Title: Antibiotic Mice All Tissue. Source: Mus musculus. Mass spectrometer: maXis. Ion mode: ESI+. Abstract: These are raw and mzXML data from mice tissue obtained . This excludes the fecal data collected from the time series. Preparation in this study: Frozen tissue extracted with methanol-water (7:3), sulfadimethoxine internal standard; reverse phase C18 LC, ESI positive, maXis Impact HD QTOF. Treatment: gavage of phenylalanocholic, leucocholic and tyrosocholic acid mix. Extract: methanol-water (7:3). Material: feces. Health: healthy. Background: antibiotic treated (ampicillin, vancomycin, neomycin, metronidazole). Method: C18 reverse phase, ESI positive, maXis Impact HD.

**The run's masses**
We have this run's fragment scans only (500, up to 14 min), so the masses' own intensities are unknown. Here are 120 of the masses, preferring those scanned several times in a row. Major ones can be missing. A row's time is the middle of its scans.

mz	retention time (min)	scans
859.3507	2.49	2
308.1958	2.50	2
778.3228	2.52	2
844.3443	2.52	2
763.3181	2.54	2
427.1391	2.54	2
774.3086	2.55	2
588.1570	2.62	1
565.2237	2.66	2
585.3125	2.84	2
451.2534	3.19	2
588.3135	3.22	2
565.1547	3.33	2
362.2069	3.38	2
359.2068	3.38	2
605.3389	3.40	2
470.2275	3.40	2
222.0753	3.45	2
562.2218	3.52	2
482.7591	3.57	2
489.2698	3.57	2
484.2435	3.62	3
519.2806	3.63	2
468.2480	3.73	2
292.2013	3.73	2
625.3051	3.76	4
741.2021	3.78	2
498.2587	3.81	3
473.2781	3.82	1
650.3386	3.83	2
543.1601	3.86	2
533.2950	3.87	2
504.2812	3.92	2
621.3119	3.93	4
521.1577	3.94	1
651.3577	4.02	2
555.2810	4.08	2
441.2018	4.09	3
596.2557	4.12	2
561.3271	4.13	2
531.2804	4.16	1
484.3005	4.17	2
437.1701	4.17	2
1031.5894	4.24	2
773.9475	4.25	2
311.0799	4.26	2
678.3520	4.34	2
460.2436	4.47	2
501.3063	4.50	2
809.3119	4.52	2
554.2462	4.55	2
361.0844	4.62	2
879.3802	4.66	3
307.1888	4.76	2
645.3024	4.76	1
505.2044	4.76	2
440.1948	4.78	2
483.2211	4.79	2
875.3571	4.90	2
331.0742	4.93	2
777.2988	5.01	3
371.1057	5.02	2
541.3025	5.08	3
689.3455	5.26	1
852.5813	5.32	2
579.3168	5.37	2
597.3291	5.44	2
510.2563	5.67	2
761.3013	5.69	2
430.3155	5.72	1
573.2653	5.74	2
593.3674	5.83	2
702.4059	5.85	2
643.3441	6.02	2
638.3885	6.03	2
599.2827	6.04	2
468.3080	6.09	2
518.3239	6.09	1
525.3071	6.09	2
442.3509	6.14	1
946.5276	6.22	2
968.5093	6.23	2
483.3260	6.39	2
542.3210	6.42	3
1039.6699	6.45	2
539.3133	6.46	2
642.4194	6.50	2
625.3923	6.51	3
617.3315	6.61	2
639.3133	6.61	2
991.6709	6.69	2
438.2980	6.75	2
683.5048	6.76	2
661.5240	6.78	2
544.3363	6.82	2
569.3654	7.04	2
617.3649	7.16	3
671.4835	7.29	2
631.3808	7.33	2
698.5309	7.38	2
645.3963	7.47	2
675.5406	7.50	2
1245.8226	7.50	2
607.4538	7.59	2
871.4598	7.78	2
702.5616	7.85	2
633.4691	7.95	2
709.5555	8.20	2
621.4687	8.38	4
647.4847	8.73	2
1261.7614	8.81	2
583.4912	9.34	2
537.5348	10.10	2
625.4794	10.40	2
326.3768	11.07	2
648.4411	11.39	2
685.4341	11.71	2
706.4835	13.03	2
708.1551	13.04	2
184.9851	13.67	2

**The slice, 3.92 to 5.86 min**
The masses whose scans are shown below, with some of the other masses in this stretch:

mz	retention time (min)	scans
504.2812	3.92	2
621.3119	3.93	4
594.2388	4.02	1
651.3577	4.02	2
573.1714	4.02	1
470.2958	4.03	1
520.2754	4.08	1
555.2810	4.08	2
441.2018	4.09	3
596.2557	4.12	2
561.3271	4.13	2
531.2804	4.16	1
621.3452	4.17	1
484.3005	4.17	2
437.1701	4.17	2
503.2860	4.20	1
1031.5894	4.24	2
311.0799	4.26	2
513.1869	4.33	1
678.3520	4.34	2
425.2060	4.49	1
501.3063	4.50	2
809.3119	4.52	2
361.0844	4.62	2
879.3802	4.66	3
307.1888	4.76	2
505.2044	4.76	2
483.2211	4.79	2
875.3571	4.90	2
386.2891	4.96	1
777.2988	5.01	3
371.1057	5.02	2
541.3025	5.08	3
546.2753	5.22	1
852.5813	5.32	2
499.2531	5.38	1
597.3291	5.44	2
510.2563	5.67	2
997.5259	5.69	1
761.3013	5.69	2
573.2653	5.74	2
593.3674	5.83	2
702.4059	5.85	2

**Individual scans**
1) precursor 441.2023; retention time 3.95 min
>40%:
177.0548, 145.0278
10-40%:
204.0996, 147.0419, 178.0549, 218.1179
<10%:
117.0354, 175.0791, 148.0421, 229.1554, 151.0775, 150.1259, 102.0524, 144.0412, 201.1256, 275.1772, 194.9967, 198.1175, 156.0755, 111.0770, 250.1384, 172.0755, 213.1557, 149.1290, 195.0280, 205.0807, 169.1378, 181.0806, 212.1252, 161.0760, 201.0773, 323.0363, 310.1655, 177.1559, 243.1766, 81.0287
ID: Likely Diferuloyl putrescine, COc1cc(C=CC(=O)NCCCCNC(=O)C=Cc2ccc(O)c(OC)c2)ccc1O or a close isomer (C24H28N2O6, [M+H]+). Likely class: Cinnamic acids and derivatives.
Candidates for C24H28N2O6 [M+H]+, with the chance of each:
  Diferuloyl putrescine, COc1cc(C=CC(=O)NCCCCNC(=O)C=Cc2ccc(O)c(OC)c2)ccc1O: 0.45
  something else: 0.55

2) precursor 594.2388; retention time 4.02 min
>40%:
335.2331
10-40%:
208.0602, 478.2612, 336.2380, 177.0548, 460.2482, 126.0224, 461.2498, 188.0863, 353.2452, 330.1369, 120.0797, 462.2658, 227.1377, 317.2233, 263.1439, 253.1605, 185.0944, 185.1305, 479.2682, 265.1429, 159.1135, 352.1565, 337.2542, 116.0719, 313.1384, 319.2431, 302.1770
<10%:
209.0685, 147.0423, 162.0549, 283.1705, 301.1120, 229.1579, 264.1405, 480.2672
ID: Likely formula C26H43NO10S2 ([M+H]+, ion C26H44NO10S2+).

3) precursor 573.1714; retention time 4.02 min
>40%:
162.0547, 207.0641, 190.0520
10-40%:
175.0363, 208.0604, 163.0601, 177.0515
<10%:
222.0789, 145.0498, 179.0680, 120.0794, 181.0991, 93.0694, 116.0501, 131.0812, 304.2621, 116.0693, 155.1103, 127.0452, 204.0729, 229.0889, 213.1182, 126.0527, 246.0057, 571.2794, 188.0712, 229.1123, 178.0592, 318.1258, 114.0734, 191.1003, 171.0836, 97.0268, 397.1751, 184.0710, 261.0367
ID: Tentative formulas, best first: C28H33N2O7S2+, score 0.09. Fragments with one fitting formula: 116.0693 C5H10NO2+, 116.0501 C8H6N+, 93.0694 C7H9+.

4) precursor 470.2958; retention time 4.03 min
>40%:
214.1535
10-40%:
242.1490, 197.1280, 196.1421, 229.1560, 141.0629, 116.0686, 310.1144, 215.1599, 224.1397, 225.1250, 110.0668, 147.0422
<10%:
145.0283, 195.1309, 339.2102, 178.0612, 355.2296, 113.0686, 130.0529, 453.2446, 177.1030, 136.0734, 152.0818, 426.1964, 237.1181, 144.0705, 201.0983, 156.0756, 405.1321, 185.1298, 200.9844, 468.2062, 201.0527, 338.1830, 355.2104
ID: Best ion formula, uncertain: C22H40N5O6+. The call may need more than this one scan.

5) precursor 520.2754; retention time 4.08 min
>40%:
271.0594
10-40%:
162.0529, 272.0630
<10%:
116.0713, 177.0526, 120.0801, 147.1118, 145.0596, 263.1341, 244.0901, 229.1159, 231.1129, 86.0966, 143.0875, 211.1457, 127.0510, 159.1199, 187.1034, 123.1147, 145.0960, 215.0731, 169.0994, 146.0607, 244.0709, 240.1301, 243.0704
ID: Fragments with one fitting formula: 147.1118 C6H15N2O2+, 145.0596 C5H9N2O3+, 120.0801 C8H10N+, 116.0713 C5H10NO2+.

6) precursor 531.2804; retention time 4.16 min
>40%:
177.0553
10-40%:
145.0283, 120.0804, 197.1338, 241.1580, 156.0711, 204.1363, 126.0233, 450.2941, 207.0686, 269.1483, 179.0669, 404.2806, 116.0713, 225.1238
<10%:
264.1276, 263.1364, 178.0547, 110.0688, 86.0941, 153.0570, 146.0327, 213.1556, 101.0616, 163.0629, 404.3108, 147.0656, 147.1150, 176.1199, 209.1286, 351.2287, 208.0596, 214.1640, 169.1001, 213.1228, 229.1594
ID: Fragments with one fitting formula: 120.0804 C8H10N+, 116.0713 C5H10NO2+.

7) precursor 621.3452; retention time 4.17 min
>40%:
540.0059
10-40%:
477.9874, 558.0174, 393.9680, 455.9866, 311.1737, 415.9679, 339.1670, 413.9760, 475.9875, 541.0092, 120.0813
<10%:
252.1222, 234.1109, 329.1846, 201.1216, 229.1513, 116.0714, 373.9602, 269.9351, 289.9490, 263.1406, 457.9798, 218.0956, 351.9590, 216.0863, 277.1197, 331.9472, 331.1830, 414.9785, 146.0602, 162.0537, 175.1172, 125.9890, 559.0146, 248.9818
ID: Fragments with one fitting formula: 120.0813 C8H10N+, 116.0714 C5H10NO2+.

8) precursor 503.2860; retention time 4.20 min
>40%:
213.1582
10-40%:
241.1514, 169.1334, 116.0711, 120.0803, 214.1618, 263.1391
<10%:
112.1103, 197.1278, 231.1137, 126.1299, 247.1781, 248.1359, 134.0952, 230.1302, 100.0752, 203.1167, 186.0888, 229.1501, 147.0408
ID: Composition C26H39N4O6+; not identified further.

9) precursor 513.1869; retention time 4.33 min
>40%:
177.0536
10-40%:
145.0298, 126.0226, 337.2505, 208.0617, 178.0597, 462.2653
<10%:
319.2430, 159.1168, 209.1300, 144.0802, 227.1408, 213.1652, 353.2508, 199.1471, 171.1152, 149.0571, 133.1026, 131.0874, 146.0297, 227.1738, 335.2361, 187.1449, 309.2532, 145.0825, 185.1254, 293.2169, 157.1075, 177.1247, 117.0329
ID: Fragments with one fitting formula: 159.1168 C12H15+, 144.0802 C10H10N+.

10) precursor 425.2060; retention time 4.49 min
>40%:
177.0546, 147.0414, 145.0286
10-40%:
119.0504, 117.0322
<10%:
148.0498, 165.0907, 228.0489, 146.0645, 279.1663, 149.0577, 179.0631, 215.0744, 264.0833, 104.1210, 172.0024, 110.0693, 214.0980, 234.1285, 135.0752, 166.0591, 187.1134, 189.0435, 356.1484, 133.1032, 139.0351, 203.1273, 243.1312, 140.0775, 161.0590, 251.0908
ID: Likely formula C24H28N2O5 ([M+H]+, ion C24H29N2O5+). This scan alone may not settle the call.

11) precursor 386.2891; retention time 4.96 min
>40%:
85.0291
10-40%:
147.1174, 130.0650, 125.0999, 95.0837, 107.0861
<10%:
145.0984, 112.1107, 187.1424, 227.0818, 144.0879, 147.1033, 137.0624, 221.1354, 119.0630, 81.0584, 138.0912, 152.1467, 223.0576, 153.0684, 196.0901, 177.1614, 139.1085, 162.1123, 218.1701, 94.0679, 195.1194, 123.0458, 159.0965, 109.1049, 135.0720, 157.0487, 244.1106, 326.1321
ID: Best ion formula, uncertain: C21H40NO5+.

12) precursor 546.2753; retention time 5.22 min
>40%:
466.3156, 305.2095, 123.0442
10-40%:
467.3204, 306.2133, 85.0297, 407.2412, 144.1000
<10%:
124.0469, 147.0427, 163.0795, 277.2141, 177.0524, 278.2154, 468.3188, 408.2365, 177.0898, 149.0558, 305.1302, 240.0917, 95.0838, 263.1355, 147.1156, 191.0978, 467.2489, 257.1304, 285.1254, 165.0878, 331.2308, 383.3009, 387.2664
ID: Likely formula C26H43NO9S ([M+H]+, ion C26H44NO9S+).
Candidates for C26H43NO9S [M+H]+, with the chance of each:
  C[N+](C)(C)CC(CC(=O)[O-])OC(=O)CCCCCCCCCCCCc1cc(O)cc(OS(=O)(=O)O)c1 (in silico): 0.22
  something else: 0.78

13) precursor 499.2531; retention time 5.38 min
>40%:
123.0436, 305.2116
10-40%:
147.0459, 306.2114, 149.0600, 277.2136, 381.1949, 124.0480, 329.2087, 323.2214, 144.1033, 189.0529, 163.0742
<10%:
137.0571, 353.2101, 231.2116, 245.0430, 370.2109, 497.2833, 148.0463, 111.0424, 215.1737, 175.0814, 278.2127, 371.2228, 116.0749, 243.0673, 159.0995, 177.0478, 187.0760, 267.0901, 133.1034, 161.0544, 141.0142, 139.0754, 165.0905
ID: Likely formula C25H38O10 ([M+H]+, ion C25H39O10+).

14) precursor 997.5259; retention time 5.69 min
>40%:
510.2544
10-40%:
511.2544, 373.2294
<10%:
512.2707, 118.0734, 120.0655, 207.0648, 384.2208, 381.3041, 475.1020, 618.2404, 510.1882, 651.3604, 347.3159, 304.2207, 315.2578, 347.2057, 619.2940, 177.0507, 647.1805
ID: Likely formula C26H37N3O6 ([2M+Na]+, ion C52H74N6NaO12+). Another ion of the same compound would help confirm this.

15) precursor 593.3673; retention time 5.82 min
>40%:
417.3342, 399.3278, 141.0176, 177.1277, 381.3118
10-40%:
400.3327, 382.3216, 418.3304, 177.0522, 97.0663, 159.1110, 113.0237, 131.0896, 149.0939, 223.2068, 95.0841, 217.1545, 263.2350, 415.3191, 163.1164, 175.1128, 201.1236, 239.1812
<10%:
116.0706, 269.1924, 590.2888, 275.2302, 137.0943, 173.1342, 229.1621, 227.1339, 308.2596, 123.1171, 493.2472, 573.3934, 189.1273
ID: Likely formula C33H52O9 ([M+H]+, ion C33H53O9+).

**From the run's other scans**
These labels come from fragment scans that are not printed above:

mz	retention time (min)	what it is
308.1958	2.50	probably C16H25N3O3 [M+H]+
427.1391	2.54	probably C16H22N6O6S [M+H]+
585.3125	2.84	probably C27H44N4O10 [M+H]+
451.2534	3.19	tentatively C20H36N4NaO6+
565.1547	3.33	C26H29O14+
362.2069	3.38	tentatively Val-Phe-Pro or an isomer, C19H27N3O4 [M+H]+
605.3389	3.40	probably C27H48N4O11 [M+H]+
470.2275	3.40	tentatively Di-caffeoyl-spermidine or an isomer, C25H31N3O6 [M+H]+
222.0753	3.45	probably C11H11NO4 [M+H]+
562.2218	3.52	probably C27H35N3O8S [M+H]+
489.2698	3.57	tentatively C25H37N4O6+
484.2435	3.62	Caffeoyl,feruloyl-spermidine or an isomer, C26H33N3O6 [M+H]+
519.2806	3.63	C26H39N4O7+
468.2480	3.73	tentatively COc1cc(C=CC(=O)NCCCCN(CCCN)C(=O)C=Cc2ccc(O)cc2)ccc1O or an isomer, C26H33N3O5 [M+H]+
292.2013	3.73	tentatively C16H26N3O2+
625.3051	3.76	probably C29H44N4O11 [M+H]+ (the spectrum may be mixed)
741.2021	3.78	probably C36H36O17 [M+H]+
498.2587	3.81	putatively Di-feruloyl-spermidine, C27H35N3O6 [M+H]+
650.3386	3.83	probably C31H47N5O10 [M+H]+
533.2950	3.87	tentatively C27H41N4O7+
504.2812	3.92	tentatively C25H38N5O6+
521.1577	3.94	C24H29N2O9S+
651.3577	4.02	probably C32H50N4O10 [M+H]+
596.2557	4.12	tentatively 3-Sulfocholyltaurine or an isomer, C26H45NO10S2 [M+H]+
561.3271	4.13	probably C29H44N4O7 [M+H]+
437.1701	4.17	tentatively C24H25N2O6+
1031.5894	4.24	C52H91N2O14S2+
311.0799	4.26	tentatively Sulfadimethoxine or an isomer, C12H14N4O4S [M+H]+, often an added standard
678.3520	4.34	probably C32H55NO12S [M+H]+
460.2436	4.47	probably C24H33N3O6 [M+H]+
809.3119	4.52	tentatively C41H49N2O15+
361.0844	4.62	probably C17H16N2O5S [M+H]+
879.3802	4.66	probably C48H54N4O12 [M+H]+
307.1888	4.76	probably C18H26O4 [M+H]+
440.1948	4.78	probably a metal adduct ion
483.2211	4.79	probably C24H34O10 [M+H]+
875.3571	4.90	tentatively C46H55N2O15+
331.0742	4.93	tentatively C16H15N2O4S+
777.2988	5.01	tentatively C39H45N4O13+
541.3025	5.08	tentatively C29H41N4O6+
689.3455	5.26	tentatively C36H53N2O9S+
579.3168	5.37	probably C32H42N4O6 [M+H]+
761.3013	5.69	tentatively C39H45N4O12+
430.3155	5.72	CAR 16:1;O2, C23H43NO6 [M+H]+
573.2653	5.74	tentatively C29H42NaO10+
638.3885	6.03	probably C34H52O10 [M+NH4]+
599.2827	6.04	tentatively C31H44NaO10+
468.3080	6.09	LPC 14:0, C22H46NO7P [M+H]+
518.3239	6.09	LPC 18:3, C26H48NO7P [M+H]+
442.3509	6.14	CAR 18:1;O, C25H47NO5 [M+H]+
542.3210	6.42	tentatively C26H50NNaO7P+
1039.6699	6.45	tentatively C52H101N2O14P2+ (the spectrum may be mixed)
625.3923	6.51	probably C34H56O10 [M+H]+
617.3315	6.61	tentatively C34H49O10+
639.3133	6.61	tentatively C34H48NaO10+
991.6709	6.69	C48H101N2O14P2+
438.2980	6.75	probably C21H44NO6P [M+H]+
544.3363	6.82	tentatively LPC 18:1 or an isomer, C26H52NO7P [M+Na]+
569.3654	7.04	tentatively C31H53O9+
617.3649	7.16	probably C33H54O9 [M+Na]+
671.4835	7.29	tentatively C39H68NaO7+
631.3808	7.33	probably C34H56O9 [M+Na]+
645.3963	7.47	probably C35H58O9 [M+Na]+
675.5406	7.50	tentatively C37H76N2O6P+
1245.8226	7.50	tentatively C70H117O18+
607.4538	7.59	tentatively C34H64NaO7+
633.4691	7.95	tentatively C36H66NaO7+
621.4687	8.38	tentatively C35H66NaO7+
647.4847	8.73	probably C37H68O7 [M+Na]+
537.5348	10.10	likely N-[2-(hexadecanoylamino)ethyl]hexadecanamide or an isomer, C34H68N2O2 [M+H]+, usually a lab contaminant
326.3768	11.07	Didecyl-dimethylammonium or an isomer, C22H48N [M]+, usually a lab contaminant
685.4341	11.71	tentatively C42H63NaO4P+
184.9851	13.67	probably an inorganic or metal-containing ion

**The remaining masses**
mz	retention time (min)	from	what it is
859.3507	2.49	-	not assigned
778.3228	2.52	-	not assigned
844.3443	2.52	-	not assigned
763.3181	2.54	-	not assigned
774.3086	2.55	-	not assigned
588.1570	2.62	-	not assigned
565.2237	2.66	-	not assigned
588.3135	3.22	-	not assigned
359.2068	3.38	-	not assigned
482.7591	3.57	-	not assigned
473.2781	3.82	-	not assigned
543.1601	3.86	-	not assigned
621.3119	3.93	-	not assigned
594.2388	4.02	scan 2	probably C26H43NO10S2 [M+H]+
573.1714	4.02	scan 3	not assigned
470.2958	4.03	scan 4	tentatively C22H40N5O6+
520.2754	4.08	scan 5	not assigned
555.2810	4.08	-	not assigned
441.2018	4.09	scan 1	likely Diferuloyl putrescine or an isomer, C24H28N2O6 [M+H]+
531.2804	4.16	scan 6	not assigned
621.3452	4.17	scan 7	not assigned
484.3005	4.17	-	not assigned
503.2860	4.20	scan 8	C26H39N4O6+
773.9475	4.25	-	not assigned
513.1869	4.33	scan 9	not assigned
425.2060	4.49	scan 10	probably C24H28N2O5 [M+H]+
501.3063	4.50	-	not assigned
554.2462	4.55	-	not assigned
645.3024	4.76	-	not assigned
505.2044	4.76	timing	probably [M+Na]+ of the molecule that gives 483.2211 (C24H34O10)
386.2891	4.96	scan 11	tentatively C21H40NO5+
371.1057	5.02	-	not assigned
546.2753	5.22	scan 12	probably C26H43NO9S [M+H]+
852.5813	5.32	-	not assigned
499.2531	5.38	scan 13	probably C25H38O10 [M+H]+
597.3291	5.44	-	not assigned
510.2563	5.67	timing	probably [M+Na]+ of the molecule that gives 997.5259 (C26H37N3O6)
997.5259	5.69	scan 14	probably C26H37N3O6 [2M+Na]+
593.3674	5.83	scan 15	probably C33H52O9 [M+H]+
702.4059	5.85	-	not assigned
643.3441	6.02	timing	probably [M+Na]+ of the molecule that gives 638.3885 (C34H52O10)
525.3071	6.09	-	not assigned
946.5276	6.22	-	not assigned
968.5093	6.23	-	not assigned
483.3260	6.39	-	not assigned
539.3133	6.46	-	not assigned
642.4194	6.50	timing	probably [M+NH4]+ of the molecule that gives 625.3923 (C34H56O10)
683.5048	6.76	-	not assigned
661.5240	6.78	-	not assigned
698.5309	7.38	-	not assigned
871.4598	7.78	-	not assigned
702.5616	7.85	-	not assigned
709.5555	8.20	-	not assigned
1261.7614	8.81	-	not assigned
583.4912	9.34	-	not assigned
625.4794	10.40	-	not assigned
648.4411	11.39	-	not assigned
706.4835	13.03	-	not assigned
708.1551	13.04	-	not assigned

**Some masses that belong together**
- At 4.79 min, 2 masses probably come from one molecule, C24H34O10: 483.2211 [M+H]+ and 505.2044 [M+Na]+.
- At 5.69 min, 2 masses probably come from one molecule, C26H37N3O6: 997.5259 [2M+Na]+ and 510.2563 [M+Na]+.
- At 6.03 min, 2 masses probably come from one molecule, C34H52O10: 638.3885 [M+NH4]+ and 643.3441 [M+Na]+.
- At 6.51 min, 2 masses probably come from one molecule, C34H56O10: 625.3923 [M+H]+ and 642.4194 [M+NH4]+.